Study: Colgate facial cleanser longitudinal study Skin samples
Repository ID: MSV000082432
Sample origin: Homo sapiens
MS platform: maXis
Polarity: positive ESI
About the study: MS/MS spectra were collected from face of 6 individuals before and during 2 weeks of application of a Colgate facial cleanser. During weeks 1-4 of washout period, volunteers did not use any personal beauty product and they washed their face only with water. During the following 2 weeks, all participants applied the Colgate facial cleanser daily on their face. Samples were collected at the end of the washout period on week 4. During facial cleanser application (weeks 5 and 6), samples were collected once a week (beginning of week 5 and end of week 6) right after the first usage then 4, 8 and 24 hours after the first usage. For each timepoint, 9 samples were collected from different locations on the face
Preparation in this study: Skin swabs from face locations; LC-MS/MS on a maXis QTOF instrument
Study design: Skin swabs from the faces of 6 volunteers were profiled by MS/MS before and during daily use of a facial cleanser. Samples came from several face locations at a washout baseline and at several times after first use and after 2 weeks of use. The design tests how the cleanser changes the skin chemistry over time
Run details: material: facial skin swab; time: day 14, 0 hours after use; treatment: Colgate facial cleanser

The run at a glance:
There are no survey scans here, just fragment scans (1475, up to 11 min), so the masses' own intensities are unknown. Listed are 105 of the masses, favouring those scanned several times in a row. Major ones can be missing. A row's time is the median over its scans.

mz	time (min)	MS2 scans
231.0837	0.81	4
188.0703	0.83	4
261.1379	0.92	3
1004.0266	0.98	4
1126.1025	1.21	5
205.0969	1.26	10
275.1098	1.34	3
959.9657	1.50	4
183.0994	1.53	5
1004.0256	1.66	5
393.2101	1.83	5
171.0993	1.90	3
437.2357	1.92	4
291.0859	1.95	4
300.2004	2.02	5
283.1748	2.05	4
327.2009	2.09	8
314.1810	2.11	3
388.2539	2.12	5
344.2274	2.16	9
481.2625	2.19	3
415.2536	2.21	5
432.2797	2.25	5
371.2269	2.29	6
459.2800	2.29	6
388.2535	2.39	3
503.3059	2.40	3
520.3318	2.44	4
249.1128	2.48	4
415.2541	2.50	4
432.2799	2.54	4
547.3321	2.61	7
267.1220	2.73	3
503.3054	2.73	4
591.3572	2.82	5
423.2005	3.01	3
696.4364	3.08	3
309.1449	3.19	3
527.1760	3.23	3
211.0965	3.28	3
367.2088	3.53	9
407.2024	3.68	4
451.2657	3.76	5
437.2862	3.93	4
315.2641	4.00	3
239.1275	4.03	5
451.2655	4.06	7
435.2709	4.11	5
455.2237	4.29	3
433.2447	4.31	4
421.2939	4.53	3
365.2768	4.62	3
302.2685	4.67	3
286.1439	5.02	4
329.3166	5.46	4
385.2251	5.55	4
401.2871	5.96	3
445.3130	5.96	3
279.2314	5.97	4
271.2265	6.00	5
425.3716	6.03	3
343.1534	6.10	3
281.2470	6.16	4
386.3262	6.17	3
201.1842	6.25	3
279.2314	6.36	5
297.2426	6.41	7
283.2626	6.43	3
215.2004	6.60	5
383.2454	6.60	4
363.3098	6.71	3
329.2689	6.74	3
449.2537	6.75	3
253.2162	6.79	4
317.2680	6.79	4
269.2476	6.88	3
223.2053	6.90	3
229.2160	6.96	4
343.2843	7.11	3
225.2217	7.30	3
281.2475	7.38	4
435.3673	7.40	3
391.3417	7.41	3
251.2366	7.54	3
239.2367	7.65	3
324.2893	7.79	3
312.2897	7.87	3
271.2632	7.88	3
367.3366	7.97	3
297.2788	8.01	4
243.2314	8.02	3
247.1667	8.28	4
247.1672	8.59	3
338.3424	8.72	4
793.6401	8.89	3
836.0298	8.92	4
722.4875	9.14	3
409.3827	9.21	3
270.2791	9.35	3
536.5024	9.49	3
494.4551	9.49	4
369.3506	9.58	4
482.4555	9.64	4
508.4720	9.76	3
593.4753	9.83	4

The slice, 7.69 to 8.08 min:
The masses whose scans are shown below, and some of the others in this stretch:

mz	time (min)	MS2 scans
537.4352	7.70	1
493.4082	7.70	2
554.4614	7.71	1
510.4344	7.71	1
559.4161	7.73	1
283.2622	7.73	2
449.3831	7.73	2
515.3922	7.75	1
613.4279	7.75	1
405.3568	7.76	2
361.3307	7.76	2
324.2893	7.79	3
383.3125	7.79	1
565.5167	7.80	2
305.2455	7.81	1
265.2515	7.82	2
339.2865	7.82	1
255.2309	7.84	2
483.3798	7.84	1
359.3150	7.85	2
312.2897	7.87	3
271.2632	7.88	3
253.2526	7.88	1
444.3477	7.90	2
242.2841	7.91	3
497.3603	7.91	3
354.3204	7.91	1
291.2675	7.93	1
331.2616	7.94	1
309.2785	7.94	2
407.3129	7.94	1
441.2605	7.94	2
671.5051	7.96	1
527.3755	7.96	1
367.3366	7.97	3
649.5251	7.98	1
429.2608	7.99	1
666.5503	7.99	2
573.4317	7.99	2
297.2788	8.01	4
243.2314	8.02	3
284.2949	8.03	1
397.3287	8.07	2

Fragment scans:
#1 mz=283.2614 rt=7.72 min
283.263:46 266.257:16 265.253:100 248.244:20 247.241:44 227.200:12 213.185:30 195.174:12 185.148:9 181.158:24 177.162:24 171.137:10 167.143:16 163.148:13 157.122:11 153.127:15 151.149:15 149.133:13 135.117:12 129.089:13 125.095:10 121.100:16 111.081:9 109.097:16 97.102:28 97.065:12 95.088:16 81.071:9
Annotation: Composition C18H35O2+; not identified further. (p = 1.00).
Annotated peaks:
  m/z 283.263 C18H35O2+ precursor
  m/z 265.253 C18H33O+
  m/z 247.241 C18H31+
  m/z 227.200 C14H27O2+
  m/z 213.185 C13H25O2+
  m/z 195.174 C13H23O+
  m/z 181.158 C12H21O+
  m/z 171.137 C10H19O2+
  m/z 167.143 C11H19O+
  m/z 157.122 C9H17O2+
  m/z 153.127 C10H17O+
  m/z 149.133 C11H17+
  m/z 135.117 C10H15+
  m/z 125.095 C8H13O+
  m/z 111.081 C7H11O+
  m/z 97.102 C7H13+
  m/z 97.065 C6H9O+
  m/z 81.071 C6H9+

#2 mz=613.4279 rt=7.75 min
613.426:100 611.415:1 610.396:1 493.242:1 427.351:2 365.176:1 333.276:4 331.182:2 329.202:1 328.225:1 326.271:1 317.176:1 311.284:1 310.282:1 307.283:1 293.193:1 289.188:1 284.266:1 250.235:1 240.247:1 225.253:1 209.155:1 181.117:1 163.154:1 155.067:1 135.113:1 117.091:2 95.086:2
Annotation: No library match. No formula scored well. Fragments with one fitting formula: 163.154 C6H19N4O+, 95.086 C7H11+.

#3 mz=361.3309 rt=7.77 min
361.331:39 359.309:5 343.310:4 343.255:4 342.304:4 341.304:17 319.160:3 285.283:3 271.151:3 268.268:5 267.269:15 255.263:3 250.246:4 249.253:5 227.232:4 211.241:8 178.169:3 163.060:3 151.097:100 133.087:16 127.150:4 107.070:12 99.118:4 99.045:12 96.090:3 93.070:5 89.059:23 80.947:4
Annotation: Ion C21H45O4+, likely [M+H]+ of C21H44O4; structure open. (p = 0.91).
Candidates for C21H44O4 [M+H]+, with the chance of each:
  2-[2-(2-pentadecoxyethoxy)ethoxy]ethanol, CCCCCCCCCCCCCCCOCCOCCOCCO: 0.41
  2-[2-[2-(3,7,11-trimethyldodecoxy)ethoxy]ethoxy]ethanol, CC(C)CCCC(C)CCCC(C)CCOCCOCCOCCO: 0.06
  other: 0.53
Annotated peaks:
  m/z 361.331 C21H45O4+ precursor
  m/z 267.269 C18H35O+
  m/z 211.241 C15H31+
  m/z 151.097 C6H15O4+
  m/z 107.070 C4H11O3+
  m/z 99.045 C5H7O2+
  m/z 93.070 C7H9+

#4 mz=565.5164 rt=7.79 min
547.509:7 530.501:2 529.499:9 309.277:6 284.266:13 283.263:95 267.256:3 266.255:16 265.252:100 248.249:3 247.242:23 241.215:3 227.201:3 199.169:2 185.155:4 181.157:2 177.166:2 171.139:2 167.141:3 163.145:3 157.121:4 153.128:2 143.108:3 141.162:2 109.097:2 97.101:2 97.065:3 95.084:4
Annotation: Composition C36H69O4+; not identified further. (p = 1.00). Likely class: Fatty Acyls.
Annotated peaks:
  m/z 547.509 C36H67O3+
  m/z 529.499 C36H65O2+
  m/z 309.277 C20H37O2+
  m/z 283.263 C18H35O2+
  m/z 265.252 C18H33O+
  m/z 247.242 C18H31+

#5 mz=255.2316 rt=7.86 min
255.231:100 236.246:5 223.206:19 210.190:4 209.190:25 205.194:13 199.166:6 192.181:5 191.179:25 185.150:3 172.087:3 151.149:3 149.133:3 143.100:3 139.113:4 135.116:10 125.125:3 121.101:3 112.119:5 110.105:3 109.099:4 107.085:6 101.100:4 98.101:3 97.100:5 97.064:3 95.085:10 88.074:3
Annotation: Composition C16H31O2+; not identified further. (p = 1.00). Likely class: Fatty Acyls.
Annotated peaks:
  m/z 255.231 C16H31O2+ precursor
  m/z 223.206 C15H27O+
  m/z 209.190 C14H25O+
  m/z 205.194 C15H25+
  m/z 191.179 C14H23+
  m/z 151.149 C11H19+
  m/z 135.116 C10H15+
  m/z 121.101 C9H13+
  m/z 107.085 C8H11+
  m/z 97.100 C7H13+
  m/z 97.064 C6H9O+
  m/z 95.085 C7H11+

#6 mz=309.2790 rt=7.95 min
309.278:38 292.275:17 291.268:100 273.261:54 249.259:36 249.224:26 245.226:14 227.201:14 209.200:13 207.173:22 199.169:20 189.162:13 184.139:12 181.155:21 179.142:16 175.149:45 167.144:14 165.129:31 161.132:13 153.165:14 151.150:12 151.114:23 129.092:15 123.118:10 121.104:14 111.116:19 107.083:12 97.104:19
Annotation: Composition C20H37O2+; not identified further. (p = 0.99).
Annotated peaks:
  m/z 309.278 C20H37O2+ precursor
  m/z 291.268 C20H35O+
  m/z 249.259 C18H33+
  m/z 245.226 C18H29+
  m/z 227.201 C14H27O2+
  m/z 207.173 C14H23O+
  m/z 199.169 C12H23O2+
  m/z 179.142 C12H19O+
  m/z 167.144 C11H19O+
  m/z 161.132 C12H17+
  m/z 153.165 C11H21+
  m/z 129.092 C7H13O2+
  m/z 123.118 C9H15+
  m/z 111.116 C8H15+

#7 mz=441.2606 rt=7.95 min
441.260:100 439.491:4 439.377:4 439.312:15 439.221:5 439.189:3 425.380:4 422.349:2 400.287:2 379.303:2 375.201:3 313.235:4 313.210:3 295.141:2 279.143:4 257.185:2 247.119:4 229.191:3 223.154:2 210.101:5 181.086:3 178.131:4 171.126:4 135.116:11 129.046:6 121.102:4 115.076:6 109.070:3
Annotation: Best ion formula, uncertain: C27H37O5+. This scan alone may not settle the call.

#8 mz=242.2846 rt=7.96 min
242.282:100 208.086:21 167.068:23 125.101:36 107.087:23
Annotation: Best ion formula, uncertain: C16H36N+.

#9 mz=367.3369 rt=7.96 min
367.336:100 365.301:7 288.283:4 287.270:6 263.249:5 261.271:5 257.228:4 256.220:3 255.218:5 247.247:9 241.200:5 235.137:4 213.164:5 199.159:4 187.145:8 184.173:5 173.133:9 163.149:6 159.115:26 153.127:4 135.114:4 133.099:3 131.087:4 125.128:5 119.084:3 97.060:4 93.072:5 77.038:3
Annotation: Composition C27H43+; not identified further. This scan alone may not settle the call.

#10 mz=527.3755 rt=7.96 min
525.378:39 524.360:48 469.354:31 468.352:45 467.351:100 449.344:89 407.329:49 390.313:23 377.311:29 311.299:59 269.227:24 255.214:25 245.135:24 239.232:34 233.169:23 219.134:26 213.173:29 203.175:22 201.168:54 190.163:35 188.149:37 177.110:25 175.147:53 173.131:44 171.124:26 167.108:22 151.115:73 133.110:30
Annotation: Best ion formula, uncertain: C33H51O5+. This scan alone may not settle the call. Some main peaks are unassigned, so the spectrum may be mixed.

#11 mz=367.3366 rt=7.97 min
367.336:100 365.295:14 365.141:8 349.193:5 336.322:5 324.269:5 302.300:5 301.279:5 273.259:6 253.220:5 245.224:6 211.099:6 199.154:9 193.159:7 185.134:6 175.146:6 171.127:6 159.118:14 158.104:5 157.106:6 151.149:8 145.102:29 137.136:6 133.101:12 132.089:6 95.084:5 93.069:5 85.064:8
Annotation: Composition C27H43+; not identified further. This scan alone may not settle the call.

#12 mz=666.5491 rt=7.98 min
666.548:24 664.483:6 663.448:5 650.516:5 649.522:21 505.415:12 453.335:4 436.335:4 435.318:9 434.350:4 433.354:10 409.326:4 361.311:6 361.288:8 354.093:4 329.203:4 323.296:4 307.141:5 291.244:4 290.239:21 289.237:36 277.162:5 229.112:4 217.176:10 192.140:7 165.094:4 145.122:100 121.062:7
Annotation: Ion C36H76NO9+, likely [M+NH4]+ of C36H72O9; structure open. (p = 0.78).
Candidates for C36H72O9 [M+NH4]+, with the chance of each:
  1,6,11,16,21,26,31,36,41-nonaoxacyclopentatetracontane, C1CCOCCCCOCCCCOCCCCOCCCCOCCCCOCCCCOCCCCOCCCCOC1: 0.47
  CCC1COC(CC)COC(CC)COC(CC)COC(CC)COC(CC)COC(CC)COC(CC)COC(CC)CO1 (in silico): 0.03
  other: 0.50
Annotated peaks:
  m/z 666.548 C36H76NO9+ precursor
  m/z 650.516 C35H72NO9+
  m/z 649.522 C36H73O9+
  m/z 434.350 C23H48NO6+
  m/z 433.354 C24H49O6+
  m/z 361.311 C24H41O2+
  m/z 361.288 C27H37+
  m/z 323.296 C21H39O2+
  m/z 289.237 C16H33O4+
  m/z 277.162 C13H25O6+
  m/z 145.122 C8H17O2+

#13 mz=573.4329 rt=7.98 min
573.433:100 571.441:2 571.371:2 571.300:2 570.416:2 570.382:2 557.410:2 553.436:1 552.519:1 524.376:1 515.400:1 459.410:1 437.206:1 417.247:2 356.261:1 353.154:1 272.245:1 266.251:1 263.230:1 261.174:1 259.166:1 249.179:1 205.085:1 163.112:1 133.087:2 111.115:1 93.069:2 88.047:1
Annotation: Best ion formula, uncertain: C30H62NaO8+. Another ion of the same compound would help confirm this.

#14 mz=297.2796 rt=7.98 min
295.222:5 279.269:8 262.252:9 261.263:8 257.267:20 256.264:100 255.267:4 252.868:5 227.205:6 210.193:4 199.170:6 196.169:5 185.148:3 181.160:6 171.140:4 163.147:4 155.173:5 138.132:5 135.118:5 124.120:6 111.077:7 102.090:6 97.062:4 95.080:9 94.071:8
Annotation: Best ion formula, uncertain: C19H37O2+. Some main peaks are unassigned, so the spectrum may be mixed.

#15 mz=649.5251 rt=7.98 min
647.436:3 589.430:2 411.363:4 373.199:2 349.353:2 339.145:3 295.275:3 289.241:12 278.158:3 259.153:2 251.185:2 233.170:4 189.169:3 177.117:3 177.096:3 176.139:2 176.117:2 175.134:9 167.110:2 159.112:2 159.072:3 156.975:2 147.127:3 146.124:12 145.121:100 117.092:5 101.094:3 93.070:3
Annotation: Elutes with scan 12, and together they fit one molecule, C36H72O9, as [M+NH4]+ there and [M+H]+ here. The ion is then C36H73O9+.
Annotated peaks:
  m/z 175.134 C9H19O3+
  m/z 145.121 C8H17O2+

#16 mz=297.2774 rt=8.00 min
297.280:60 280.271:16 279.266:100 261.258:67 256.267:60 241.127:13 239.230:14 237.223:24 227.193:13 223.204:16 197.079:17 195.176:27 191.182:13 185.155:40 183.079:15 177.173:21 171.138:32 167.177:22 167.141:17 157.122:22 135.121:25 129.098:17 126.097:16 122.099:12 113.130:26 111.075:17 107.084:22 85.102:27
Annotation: Composition C19H37O2+; not identified further.

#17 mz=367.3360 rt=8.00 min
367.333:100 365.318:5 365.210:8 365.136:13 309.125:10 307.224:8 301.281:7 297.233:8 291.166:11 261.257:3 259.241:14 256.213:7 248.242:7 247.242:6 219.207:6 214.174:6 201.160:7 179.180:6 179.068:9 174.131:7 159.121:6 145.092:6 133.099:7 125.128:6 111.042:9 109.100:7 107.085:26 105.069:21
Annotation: Composition C27H43+; not identified further. This scan alone may not settle the call.

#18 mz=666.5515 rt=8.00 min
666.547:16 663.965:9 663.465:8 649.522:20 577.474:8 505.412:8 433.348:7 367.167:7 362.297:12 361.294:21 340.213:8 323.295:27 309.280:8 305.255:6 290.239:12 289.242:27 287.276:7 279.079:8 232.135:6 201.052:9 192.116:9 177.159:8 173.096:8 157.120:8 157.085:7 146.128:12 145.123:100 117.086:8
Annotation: Ion C36H76NO9+, likely [M+NH4]+ of C36H72O9; structure open. This scan alone may not settle the call. (p = 0.78).
Candidates for C36H72O9 [M+NH4]+, with the chance of each:
  1,6,11,16,21,26,31,36,41-nonaoxacyclopentatetracontane, C1CCOCCCCOCCCCOCCCCOCCCCOCCCCOCCCCOCCCCOCCCCOC1: 0.34
  other: 0.66
Annotated peaks:
  m/z 666.547 C36H76NO9+ precursor
  m/z 649.522 C36H73O9+
  m/z 505.412 C28H57O7+
  m/z 433.348 C24H49O6+
  m/z 361.294 C20H41O5+
  m/z 340.213 C18H30NO5+
  m/z 323.295 C21H39O2+
  m/z 309.280 C20H37O2+
  m/z 173.096 C12H13O+
  m/z 157.085 C8H13O3+
  m/z 145.123 C8H17O2+

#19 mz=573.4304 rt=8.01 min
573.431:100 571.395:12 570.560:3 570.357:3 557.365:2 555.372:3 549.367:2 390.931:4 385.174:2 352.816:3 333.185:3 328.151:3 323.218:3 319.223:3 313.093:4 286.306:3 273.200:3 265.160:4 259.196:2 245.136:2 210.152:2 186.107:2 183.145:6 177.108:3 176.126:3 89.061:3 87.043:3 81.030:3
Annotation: Best ion formula, uncertain: C30H62NaO8+. Another ion of the same compound would help confirm this.

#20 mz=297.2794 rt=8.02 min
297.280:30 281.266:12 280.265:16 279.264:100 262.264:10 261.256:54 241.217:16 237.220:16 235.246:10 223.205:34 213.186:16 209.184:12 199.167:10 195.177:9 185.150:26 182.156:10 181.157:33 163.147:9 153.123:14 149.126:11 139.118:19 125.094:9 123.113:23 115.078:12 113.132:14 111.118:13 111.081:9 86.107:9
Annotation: Best ion formula, uncertain: C19H37O2+. Some main peaks are unassigned, so the spectrum may be mixed.

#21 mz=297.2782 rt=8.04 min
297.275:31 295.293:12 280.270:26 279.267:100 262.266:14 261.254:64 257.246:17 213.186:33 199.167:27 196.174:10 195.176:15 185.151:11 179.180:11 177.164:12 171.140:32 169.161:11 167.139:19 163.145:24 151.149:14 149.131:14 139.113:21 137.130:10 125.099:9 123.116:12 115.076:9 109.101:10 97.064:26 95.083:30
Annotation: Composition C19H37O2+; not identified further.

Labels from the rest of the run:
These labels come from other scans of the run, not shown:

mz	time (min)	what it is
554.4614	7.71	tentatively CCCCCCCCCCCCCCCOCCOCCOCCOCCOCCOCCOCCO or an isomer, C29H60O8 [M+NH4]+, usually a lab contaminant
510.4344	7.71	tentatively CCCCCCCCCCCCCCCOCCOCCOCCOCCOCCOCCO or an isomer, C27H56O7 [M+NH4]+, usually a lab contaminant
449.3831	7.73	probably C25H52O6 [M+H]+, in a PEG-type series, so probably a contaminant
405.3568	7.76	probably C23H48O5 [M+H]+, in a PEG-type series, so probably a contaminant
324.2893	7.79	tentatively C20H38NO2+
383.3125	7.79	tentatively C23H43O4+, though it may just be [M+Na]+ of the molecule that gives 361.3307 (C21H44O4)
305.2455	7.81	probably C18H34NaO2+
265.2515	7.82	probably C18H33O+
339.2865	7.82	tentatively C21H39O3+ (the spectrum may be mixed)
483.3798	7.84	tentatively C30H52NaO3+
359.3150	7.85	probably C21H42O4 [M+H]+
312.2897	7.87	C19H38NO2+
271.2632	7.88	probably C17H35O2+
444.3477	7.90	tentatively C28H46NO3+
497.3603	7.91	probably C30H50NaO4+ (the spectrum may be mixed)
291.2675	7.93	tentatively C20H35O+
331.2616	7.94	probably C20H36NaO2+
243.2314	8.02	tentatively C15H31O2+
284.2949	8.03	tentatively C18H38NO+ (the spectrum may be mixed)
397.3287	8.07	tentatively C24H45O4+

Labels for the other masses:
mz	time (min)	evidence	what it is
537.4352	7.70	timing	probably [M+H]+ of the molecule that gives 554.4614 (tentatively CCCCCCCCCCCCCCCOCCOCCOCCOCCOCCOCCOCCO or an isomer), usually a lab contaminant
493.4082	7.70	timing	probably [M+H]+ of the molecule that gives 510.4344 (tentatively CCCCCCCCCCCCCCCOCCOCCOCCOCCOCCOCCO or an isomer), usually a lab contaminant
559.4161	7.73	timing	probably [M+Na]+ of the molecule that gives 554.4614 (tentatively CCCCCCCCCCCCCCCOCCOCCOCCOCCOCCOCCOCCO or an isomer), usually a lab contaminant
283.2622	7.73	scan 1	C18H35O2+
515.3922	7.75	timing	probably [M+Na]+ of the molecule that gives 510.4344 (tentatively CCCCCCCCCCCCCCCOCCOCCOCCOCCOCCOCCO or an isomer), usually a lab contaminant
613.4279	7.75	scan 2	unknown
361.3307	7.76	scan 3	probably C21H44O4 [M+H]+, in a PEG-type series, so probably a contaminant
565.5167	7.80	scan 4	C36H69O4+
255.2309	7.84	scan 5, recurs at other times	C16H31O2+ (perhaps background, or a peak's tail)
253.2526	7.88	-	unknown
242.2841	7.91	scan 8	tentatively C16H36N+
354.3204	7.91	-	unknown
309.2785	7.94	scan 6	C20H37O2+
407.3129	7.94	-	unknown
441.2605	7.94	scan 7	tentatively C27H37O5+
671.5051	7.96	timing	probably [M+Na]+ of the molecule that gives 666.5503 (C36H72O9)
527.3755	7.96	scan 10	tentatively C33H51O5+ (the spectrum may be mixed)
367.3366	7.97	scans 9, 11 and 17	probably C27H43+
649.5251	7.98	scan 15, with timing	probably [M+H]+ of the molecule that gives 666.5503 (C36H72O9)
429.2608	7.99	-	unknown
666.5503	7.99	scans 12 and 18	probably C36H72O9 [M+NH4]+
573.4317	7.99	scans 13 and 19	tentatively C30H62NaO8+
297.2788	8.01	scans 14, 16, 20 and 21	tentatively C19H37O2+ (the spectrum may be mixed)

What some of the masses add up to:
- At 7.71 min, 3 masses probably come from one molecule, tentatively CCCCCCCCCCCCCCCOCCOCCOCCOCCOCCOCCOCCO or an isomer (C29H60O8), usually a lab contaminant: 554.4614 [M+NH4]+, 537.4352 [M+H]+ and 559.4161 [M+Na]+.
- At 7.71 min, 3 masses probably come from one molecule, tentatively CCCCCCCCCCCCCCCOCCOCCOCCOCCOCCOCCO or an isomer (C27H56O7), usually a lab contaminant: 510.4344 [M+NH4]+, 493.4082 [M+H]+ and 515.3922 [M+Na]+.
- At 7.99 min, 3 masses probably come from one molecule, C36H72O9: 666.5503 [M+NH4]+, 649.5251 [M+H]+ and 671.5051 [M+Na]+.